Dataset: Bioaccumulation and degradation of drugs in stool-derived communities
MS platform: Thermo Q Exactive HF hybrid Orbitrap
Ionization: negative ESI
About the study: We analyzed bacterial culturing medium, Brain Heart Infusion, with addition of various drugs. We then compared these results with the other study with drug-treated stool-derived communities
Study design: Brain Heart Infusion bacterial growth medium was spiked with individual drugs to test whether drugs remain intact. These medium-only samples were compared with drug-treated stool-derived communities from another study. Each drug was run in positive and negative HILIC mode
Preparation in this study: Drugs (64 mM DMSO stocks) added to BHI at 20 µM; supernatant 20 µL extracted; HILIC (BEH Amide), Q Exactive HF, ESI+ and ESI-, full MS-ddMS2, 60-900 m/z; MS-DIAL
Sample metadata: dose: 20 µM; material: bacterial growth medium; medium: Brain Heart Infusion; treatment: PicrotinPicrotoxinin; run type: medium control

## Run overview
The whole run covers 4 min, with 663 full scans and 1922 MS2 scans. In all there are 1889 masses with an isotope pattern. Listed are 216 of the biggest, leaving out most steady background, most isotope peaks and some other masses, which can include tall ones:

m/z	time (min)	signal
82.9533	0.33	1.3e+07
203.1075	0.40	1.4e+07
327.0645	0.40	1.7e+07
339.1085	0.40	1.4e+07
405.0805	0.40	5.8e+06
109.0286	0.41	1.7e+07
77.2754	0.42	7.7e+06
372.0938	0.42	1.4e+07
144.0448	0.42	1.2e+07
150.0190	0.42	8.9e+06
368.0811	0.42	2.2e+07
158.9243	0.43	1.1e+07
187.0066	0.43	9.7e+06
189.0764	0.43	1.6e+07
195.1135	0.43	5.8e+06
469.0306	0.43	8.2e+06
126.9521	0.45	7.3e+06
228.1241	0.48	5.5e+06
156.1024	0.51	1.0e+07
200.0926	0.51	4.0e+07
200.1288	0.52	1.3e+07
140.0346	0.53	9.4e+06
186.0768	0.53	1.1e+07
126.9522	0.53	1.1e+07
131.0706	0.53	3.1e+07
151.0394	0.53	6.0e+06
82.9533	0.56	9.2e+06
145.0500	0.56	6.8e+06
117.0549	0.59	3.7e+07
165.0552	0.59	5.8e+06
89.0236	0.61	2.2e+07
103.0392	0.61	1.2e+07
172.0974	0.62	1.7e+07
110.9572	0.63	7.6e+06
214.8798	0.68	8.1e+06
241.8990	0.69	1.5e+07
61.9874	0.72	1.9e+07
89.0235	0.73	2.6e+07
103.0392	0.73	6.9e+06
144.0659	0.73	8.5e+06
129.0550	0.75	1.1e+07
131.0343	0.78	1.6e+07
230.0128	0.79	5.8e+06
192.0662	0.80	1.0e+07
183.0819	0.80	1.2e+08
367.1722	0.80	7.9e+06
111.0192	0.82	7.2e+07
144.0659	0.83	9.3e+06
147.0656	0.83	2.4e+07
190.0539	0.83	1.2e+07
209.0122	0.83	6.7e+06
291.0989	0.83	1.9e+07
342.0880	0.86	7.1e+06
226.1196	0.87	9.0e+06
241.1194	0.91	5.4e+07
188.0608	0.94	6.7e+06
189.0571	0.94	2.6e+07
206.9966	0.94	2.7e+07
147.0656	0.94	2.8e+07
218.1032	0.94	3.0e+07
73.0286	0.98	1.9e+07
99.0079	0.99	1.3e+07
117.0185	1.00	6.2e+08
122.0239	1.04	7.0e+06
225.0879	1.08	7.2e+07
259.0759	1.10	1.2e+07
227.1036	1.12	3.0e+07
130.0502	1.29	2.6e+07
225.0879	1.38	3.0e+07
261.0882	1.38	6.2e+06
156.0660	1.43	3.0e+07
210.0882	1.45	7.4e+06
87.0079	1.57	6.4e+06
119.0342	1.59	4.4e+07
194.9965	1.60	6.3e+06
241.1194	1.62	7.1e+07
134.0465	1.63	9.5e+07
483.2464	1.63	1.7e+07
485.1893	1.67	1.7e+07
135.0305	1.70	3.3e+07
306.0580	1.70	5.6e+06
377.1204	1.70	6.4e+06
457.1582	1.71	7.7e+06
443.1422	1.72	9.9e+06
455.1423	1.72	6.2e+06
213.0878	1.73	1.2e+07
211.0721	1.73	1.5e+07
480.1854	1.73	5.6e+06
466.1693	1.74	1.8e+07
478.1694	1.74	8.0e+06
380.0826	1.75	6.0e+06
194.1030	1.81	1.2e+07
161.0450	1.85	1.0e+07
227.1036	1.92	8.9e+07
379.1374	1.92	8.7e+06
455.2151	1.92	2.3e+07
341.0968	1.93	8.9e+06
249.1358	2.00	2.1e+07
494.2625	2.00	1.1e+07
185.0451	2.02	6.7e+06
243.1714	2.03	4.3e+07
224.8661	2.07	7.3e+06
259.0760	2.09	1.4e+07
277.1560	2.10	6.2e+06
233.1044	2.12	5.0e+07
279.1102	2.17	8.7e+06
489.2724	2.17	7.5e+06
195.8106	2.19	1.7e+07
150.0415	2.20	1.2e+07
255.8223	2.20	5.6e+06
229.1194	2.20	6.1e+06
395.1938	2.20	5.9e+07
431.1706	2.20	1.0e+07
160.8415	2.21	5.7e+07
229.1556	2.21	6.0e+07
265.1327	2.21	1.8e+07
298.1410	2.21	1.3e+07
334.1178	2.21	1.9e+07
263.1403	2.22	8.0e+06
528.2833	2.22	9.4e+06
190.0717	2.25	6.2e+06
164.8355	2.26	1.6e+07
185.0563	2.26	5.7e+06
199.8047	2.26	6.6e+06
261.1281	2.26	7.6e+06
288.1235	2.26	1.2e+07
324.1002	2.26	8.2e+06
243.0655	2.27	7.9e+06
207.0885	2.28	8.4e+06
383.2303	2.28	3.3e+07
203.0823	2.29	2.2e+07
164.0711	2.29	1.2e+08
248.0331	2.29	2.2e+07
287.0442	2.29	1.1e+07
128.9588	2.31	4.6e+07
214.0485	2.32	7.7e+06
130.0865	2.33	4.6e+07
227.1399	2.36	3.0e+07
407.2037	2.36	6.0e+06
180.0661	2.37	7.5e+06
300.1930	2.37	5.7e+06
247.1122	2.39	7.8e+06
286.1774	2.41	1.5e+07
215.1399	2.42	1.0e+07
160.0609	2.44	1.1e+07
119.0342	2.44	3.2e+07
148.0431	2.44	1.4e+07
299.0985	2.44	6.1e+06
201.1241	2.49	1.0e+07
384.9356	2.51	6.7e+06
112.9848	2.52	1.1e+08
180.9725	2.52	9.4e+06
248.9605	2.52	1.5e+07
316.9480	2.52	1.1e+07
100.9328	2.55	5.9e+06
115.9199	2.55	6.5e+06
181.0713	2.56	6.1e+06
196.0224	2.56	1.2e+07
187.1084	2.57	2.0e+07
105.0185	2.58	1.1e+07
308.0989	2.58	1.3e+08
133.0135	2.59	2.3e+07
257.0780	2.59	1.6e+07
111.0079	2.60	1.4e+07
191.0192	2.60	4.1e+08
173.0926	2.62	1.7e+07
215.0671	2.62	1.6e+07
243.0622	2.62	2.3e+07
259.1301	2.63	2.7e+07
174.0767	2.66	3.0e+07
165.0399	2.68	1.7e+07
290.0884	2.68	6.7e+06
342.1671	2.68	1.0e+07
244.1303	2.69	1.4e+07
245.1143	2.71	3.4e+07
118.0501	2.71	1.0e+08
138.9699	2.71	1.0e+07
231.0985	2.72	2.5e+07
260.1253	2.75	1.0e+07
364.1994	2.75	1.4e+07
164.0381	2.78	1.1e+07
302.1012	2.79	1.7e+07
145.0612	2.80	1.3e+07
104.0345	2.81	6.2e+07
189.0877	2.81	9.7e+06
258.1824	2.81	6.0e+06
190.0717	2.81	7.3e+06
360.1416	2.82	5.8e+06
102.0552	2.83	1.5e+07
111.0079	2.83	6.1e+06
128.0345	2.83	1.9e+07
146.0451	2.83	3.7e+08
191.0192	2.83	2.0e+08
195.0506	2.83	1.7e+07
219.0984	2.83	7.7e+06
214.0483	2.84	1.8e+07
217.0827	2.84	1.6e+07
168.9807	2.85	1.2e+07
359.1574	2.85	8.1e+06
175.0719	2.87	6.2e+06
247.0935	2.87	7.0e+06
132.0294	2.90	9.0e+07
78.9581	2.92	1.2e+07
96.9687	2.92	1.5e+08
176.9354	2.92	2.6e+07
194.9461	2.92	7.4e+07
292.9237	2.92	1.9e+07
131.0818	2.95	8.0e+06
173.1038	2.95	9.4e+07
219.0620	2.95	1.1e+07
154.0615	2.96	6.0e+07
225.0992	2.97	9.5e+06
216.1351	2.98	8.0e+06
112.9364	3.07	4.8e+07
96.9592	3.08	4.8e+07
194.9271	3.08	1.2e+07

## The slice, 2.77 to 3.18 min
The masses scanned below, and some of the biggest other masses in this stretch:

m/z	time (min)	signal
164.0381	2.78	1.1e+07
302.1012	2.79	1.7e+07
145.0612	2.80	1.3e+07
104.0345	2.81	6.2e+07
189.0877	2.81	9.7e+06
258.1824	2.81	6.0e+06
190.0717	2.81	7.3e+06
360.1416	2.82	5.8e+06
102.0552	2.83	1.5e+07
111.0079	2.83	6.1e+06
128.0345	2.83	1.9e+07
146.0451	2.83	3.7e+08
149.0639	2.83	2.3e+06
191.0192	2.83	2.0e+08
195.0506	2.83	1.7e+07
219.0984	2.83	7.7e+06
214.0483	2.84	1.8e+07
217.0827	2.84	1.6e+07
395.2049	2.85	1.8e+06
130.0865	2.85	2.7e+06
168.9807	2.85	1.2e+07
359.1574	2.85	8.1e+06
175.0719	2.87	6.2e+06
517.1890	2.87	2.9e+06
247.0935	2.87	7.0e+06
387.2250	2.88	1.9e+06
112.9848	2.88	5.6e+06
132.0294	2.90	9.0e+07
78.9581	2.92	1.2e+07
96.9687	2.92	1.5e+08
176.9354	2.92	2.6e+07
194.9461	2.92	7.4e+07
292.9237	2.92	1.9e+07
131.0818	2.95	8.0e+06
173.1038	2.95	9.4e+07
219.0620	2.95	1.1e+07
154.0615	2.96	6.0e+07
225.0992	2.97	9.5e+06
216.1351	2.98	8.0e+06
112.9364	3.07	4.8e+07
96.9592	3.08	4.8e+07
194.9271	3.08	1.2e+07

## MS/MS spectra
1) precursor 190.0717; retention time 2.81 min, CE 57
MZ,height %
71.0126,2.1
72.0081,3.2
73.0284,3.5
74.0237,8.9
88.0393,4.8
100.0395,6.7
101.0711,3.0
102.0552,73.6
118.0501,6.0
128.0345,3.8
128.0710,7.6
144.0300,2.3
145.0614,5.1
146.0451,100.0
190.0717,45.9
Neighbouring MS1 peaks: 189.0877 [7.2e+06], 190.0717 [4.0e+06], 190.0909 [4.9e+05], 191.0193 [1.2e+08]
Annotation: [M-H]- of C7H13NO5; best candidate, uncertain: N-lactoylthreonine, CC(O)C(=O)NC(C(=O)O)C(C)O. Estimated probability 0.64. Likely class: Carboxylic acids and derivatives.
Fragment ions:
- m/z 74.0237 C2H4NO2-
- m/z 88.0393 C3H6NO2-
- m/z 100.0395 C4H6NO2- (loss of C3H6O3)
- m/z 102.0552 C4H8NO2- (loss of C3H4O3)
- m/z 118.0501 C4H8NO3- (loss of C3H4O2)
- m/z 128.0710 C6H10NO2- (loss of CH2O3)
- m/z 146.0451 C5H8NO4- (loss of C2H4O)
- m/z 190.0717 C7H12NO5- precursor
Chance of each structure for C7H13NO5 [M-H]-:
- N-lactoylthreonine, CC(O)C(=O)NC(C(=O)O)C(C)O: 0.64
- not listed: 0.36

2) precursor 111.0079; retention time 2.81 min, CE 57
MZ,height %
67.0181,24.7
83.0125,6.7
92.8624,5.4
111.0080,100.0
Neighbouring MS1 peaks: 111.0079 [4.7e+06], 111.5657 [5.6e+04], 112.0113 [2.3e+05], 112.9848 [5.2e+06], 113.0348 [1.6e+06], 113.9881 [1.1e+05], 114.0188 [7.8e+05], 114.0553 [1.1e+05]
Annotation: C5H3O3-; most likely C5H4O3 as [M-H]-. No structure assigned. A better scan would help confirm this. Estimated probability 0.84.
Fragment ions:
- m/z 67.0181 C4H3O- (loss of CO2)
- m/z 83.0125 C4H3O2- (loss of CO)
- m/z 111.0080 C5H3O3- precursor
Chance of each structure for C5H4O3 [M-H]-:
- Itaconic anhydride, C=C1CC(=O)OC1=O: 0.26
- 3-Furoic acid, O=C(O)c1ccoc1: 0.07
- not listed: 0.67

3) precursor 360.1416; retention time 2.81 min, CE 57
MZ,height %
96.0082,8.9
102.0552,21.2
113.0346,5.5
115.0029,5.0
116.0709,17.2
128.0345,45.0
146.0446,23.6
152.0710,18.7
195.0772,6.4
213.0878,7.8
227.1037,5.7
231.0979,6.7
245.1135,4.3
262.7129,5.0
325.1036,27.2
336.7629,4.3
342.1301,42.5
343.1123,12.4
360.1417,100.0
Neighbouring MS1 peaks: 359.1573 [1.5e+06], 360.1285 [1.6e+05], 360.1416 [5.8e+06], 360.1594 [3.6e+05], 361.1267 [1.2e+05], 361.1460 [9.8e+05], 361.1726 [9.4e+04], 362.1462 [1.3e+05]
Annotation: [M-H]- of C14H23N3O8; probably Asp-Val-Glu, CC(C)C(NC(=O)C(N)CC(=O)O)C(=O)NC(CCC(=O)O)C(=O)O or a near isomer. Estimated probability 0.70.
Fragment ions:
- m/z 96.0082 C4H2NO2-
- m/z 102.0552 C4H8NO2-
- m/z 113.0346 C4H5N2O2-
- m/z 115.0029 C4H3O4-
- m/z 116.0709 C5H10NO2-
- m/z 128.0345 C5H6NO3-
- m/z 146.0446 C5H8NO4-
- m/z 152.0710 C8H10NO2-
- m/z 195.0772 C9H11N2O3-
- m/z 213.0878 C9H13N2O4-
- m/z 227.1037 C10H15N2O4-
- m/z 231.0979 C9H15N2O5-
- m/z 245.1135 C10H17N2O5-
- m/z 325.1036 C14H17N2O7- (loss of H2O + NH3)
- m/z 342.1301 C14H20N3O7- (loss of H2O)
- m/z 343.1123 C14H19N2O8- (loss of NH3)
- m/z 360.1417 C14H22N3O8- precursor

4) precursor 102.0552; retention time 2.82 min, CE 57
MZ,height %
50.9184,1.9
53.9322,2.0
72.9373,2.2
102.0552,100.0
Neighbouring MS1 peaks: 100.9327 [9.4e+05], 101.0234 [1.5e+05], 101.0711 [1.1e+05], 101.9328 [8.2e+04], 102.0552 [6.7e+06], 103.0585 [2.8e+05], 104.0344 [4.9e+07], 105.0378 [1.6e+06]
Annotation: Ion formula C4H8NO2-; adduct and structure open. May be an in-source fragment.

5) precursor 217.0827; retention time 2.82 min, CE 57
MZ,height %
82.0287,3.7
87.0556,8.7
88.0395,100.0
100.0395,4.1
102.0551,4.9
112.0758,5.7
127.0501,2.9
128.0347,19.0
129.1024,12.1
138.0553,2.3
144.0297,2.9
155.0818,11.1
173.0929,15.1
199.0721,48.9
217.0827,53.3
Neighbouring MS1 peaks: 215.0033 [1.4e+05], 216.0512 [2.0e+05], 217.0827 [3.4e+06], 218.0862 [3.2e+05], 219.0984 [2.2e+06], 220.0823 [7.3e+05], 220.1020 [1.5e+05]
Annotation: [M-H]- of C8H14N2O5; probably Alanine glutamate, CC(N)C(=O)NC(CCC(=O)O)C(=O)O or a near isomer. Estimated probability 0.76.
Fragment ions:
- m/z 87.0556 C3H7N2O-
- m/z 88.0395 C3H6NO2-
- m/z 100.0395 C4H6NO2-
- m/z 102.0551 C4H8NO2-
- m/z 112.0758 C6H10NO-
- m/z 128.0347 C5H6NO3- (loss of C3H7NO2)
- m/z 129.1024 C6H13N2O- (loss of C2O4)
- m/z 155.0818 C7H11N2O2- (loss of CH2O3)
- m/z 173.0929 C7H13N2O3- (loss of CO2)
- m/z 199.0721 C8H11N2O4- (loss of H2O)
- m/z 217.0827 C8H13N2O5- precursor

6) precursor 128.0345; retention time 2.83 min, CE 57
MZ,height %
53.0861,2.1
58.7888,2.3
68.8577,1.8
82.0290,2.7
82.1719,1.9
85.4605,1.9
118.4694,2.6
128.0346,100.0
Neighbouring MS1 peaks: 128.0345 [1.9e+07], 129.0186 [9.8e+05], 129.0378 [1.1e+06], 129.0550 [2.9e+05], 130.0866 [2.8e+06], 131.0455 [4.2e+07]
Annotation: Appears at about the same time as scan 5, whose fragments include this mass, so it may be a piece broken off in the ion source. Without that clue: Ion formula C5H6NO3-; adduct and structure open. A better scan would help confirm this.

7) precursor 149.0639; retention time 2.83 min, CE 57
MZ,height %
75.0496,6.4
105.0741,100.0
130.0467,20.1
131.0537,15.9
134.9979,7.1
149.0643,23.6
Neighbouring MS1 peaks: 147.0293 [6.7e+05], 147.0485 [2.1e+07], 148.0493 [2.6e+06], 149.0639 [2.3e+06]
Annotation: Tentative composition C6H13O2S-. A better scan would help confirm this. Estimated probability 0.74.
Fragment ions:
- m/z 105.0741 C5H13S- (loss of CO2)
- m/z 131.0537 C6H11OS- (loss of H2O)
- m/z 149.0643 C6H13O2S- precursor

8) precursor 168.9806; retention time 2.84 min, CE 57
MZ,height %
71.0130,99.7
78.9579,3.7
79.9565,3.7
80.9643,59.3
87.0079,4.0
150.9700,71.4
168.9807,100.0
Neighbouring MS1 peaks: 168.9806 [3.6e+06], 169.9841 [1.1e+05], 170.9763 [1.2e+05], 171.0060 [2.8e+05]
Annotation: [M-H]- of C3H6O6S, probably 3-sulfolactic acid, O=C(O)C(O)CS(=O)(=O)O. Estimated probability 0.77.
Fragment ions:
- m/z 71.0130 C3H3O2- (loss of H2O4S)
- m/z 80.9643 HO3S- (loss of C3H4O3)
- m/z 150.9700 C3H3O5S- (loss of H2O)
- m/z 168.9807 C3H5O6S- precursor
Chance of each structure for C3H6O6S [M-H]-:
- 3-sulfolactic acid, O=C(O)C(O)CS(=O)(=O)O: 0.77
- not listed: 0.23

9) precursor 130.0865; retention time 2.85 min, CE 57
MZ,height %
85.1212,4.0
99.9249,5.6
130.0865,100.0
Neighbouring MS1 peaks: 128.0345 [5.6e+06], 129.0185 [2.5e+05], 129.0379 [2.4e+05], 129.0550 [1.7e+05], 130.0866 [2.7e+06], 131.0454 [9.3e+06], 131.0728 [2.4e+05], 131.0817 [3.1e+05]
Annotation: Tentative composition C6H12NO2-. A better scan would help confirm this.

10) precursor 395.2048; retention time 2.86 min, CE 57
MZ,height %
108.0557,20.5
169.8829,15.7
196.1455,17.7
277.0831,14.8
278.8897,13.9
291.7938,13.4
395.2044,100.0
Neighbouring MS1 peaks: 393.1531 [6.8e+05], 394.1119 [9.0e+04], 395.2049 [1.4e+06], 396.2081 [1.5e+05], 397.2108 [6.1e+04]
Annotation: C17H27N6O5-; most likely C17H28N6O5 as [M-H]-. No structure assigned. Estimated probability 0.88. Likely class: Polypeptides. A better scan would help confirm this.
Fragment ions:
- m/z 108.0557 C5H6N3-
- m/z 277.0831 C13H13N2O5-
- m/z 395.2044 C17H27N6O5- precursor

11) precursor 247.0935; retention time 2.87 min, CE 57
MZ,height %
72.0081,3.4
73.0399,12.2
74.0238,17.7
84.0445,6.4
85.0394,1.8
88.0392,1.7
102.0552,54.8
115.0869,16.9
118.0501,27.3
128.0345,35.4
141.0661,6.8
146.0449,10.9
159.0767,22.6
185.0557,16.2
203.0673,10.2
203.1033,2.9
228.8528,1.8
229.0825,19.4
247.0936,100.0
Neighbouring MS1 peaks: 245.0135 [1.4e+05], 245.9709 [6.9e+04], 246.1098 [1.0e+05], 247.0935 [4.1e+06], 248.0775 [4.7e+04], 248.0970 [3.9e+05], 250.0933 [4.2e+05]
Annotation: Tentatively Thr-Glu, CC(O)C(N)C(=O)NC(CCC(=O)O)C(=O)O or a related isomer (C9H16N2O6, [M-H]-). Estimated probability 0.66. Likely class: Carboxylic acids and derivatives.
Fragment ions:
- m/z 72.0081 C2H2NO2-
- m/z 73.0399 C2H5N2O-
- m/z 74.0238 C2H4NO2-
- m/z 84.0445 C4H6NO-
- m/z 102.0552 C4H8NO2-
- m/z 115.0869 C5H11N2O-
- m/z 118.0501 C4H8NO3-
- m/z 128.0345 C5H6NO3-
- m/z 141.0661 C6H9N2O2-
- m/z 146.0449 C5H8NO4-
- m/z 159.0767 C6H11N2O3- (loss of C3H4O3)
- m/z 185.0557 C7H9N2O4- (loss of C2H6O2)
- m/z 203.0673 C7H11N2O5- (loss of C2H4O)
- m/z 203.1033 C8H15N2O4- (loss of CO2)
- m/z 229.0825 C9H13N2O5- (loss of H2O)
- m/z 247.0936 C9H15N2O6- precursor

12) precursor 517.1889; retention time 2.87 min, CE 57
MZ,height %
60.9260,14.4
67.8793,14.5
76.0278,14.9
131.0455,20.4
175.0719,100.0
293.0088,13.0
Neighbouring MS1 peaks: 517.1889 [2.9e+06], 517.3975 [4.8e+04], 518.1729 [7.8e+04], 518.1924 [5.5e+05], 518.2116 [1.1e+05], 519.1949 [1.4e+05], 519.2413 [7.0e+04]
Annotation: Candidate ion formulas, none certain: C18H33N2O15-, score 0.16.

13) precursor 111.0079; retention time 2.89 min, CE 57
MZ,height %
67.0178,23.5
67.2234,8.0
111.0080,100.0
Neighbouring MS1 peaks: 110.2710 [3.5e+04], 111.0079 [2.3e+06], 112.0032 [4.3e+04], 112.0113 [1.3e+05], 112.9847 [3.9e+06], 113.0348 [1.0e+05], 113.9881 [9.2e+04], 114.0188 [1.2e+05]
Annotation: C5H3O3-; most likely C5H4O3 as [M-H]-. No structure assigned. A better scan would help confirm this. Estimated probability 0.91.
Fragment ions:
- m/z 67.0178 C4H3O- (loss of CO2)
- m/z 111.0080 C5H3O3- precursor
Chance of each structure for C5H4O3 [M-H]-:
- 3-Furoic acid, O=C(O)c1ccoc1: 0.37
- not listed: 0.63

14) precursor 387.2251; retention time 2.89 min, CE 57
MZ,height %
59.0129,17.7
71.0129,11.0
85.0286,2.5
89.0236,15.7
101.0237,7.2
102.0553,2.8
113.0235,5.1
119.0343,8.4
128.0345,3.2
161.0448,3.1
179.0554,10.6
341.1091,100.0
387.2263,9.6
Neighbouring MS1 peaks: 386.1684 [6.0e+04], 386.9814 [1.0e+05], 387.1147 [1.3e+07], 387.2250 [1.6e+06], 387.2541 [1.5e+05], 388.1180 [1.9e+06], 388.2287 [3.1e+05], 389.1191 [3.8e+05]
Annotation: Probably not a sample metabolite as such: magnesium adduct ion, MgC15H38NO6Cl-. Estimated probability 0.51. The spectrum may be mixed.

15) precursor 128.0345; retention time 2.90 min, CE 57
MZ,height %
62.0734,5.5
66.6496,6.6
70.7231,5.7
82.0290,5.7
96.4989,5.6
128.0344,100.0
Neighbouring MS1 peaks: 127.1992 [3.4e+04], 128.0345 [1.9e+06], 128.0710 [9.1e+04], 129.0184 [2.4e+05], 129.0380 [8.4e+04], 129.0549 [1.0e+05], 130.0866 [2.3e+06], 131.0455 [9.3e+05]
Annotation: Appears at about the same time as scan 5, which has this ion among its fragments, so it may be a piece broken off in the ion source. Going by this scan only: Ion formula C5H6NO3-; adduct and structure open. This ion alone may not settle the call.

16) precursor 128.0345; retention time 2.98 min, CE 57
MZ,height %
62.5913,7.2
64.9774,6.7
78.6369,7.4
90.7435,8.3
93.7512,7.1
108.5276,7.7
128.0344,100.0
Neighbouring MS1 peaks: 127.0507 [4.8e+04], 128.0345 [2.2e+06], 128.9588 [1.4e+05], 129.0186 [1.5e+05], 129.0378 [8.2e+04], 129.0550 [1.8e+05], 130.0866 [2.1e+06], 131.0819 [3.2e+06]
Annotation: Appears at about the same time as scan 5, which has this ion among its fragments, so it may be a piece broken off in the ion source. Without that clue: Ion formula C5H6NO3-; adduct and structure open. A better scan would help confirm this.

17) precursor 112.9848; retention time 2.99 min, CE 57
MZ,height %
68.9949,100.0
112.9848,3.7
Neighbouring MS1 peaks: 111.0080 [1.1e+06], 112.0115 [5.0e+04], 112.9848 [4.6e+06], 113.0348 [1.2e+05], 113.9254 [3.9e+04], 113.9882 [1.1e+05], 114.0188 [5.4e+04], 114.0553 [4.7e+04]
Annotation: [M-H]- of C2HF3O2, probably Trifluoroacetic acid, O=C(O)C(F)(F)F. A better scan would help confirm this. Estimated probability 0.77.
Fragment ions:
- m/z 68.9949 CF3- (loss of CO2)
- m/z 112.9848 C2F3O2- precursor
Chance of each structure for C2HF3O2 [M-H]-:
- Trifluoroacetic acid, O=C(O)C(F)(F)F: 0.77
- not listed: 0.23

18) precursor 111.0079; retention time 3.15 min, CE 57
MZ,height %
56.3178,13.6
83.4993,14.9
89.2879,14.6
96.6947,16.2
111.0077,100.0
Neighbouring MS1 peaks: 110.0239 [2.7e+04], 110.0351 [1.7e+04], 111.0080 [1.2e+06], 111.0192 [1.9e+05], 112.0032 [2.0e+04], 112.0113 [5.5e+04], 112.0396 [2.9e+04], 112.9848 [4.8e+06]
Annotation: Ion formula C5H3O3-; adduct and structure open. A better scan would help confirm this.

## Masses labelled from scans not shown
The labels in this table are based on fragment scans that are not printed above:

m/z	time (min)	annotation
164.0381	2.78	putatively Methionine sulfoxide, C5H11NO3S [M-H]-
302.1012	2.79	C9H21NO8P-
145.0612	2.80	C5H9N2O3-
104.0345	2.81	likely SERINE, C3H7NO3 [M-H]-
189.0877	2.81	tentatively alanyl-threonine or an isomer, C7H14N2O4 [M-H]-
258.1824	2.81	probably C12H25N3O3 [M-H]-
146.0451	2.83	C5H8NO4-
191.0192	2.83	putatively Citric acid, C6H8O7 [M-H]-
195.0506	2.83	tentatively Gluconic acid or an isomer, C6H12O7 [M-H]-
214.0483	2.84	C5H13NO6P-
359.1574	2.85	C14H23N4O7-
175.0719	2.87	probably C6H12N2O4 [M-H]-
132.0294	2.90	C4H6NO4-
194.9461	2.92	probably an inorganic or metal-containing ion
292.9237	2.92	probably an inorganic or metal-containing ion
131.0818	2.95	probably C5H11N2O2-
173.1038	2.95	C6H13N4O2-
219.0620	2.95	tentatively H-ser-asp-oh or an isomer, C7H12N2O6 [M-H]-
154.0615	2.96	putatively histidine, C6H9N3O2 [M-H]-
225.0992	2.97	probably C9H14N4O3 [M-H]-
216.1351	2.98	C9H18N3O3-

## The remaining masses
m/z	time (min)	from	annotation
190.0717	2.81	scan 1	tentatively N-lactoylthreonine, C7H13NO5 [M-H]-
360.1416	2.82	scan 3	likely Asp-Val-Glu or an isomer, C14H23N3O8 [M-H]-
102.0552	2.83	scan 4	probably C4H8NO2-
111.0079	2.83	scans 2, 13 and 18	probably C5H4O3 [M-H]-
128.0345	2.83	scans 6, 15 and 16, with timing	C5H6NO3-, probably an in-source fragment of the molecule that gives 217.0827 (likely Alanine glutamate or an isomer)
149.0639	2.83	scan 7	tentatively C6H13O2S-
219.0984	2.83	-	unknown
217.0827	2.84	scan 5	likely Alanine glutamate or an isomer, C8H14N2O5 [M-H]-
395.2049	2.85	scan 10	probably C17H28N6O5 [M-H]-
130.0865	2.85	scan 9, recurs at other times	tentatively C6H12NO2- (perhaps background, or a peak's tail)
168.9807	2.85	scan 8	likely 3-sulfolactic acid, C3H6O6S [M-H]-
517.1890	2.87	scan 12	unknown
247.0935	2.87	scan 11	tentatively Thr-Glu or an isomer, C9H16N2O6 [M-H]-
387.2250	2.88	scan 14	probably a magnesium adduct ion
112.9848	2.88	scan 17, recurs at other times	likely Trifluoroacetic acid, C2HF3O2 [M-H]-, usually a lab contaminant (perhaps background, or a peak's tail)
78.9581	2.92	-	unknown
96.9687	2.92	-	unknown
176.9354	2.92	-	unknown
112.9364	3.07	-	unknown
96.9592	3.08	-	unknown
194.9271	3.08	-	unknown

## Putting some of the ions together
- At 2.84 min, 2 masses probably come from one molecule, likely Alanine glutamate or an isomer (C8H14N2O5): 217.0827 [M-H]- and 128.0345 fragment.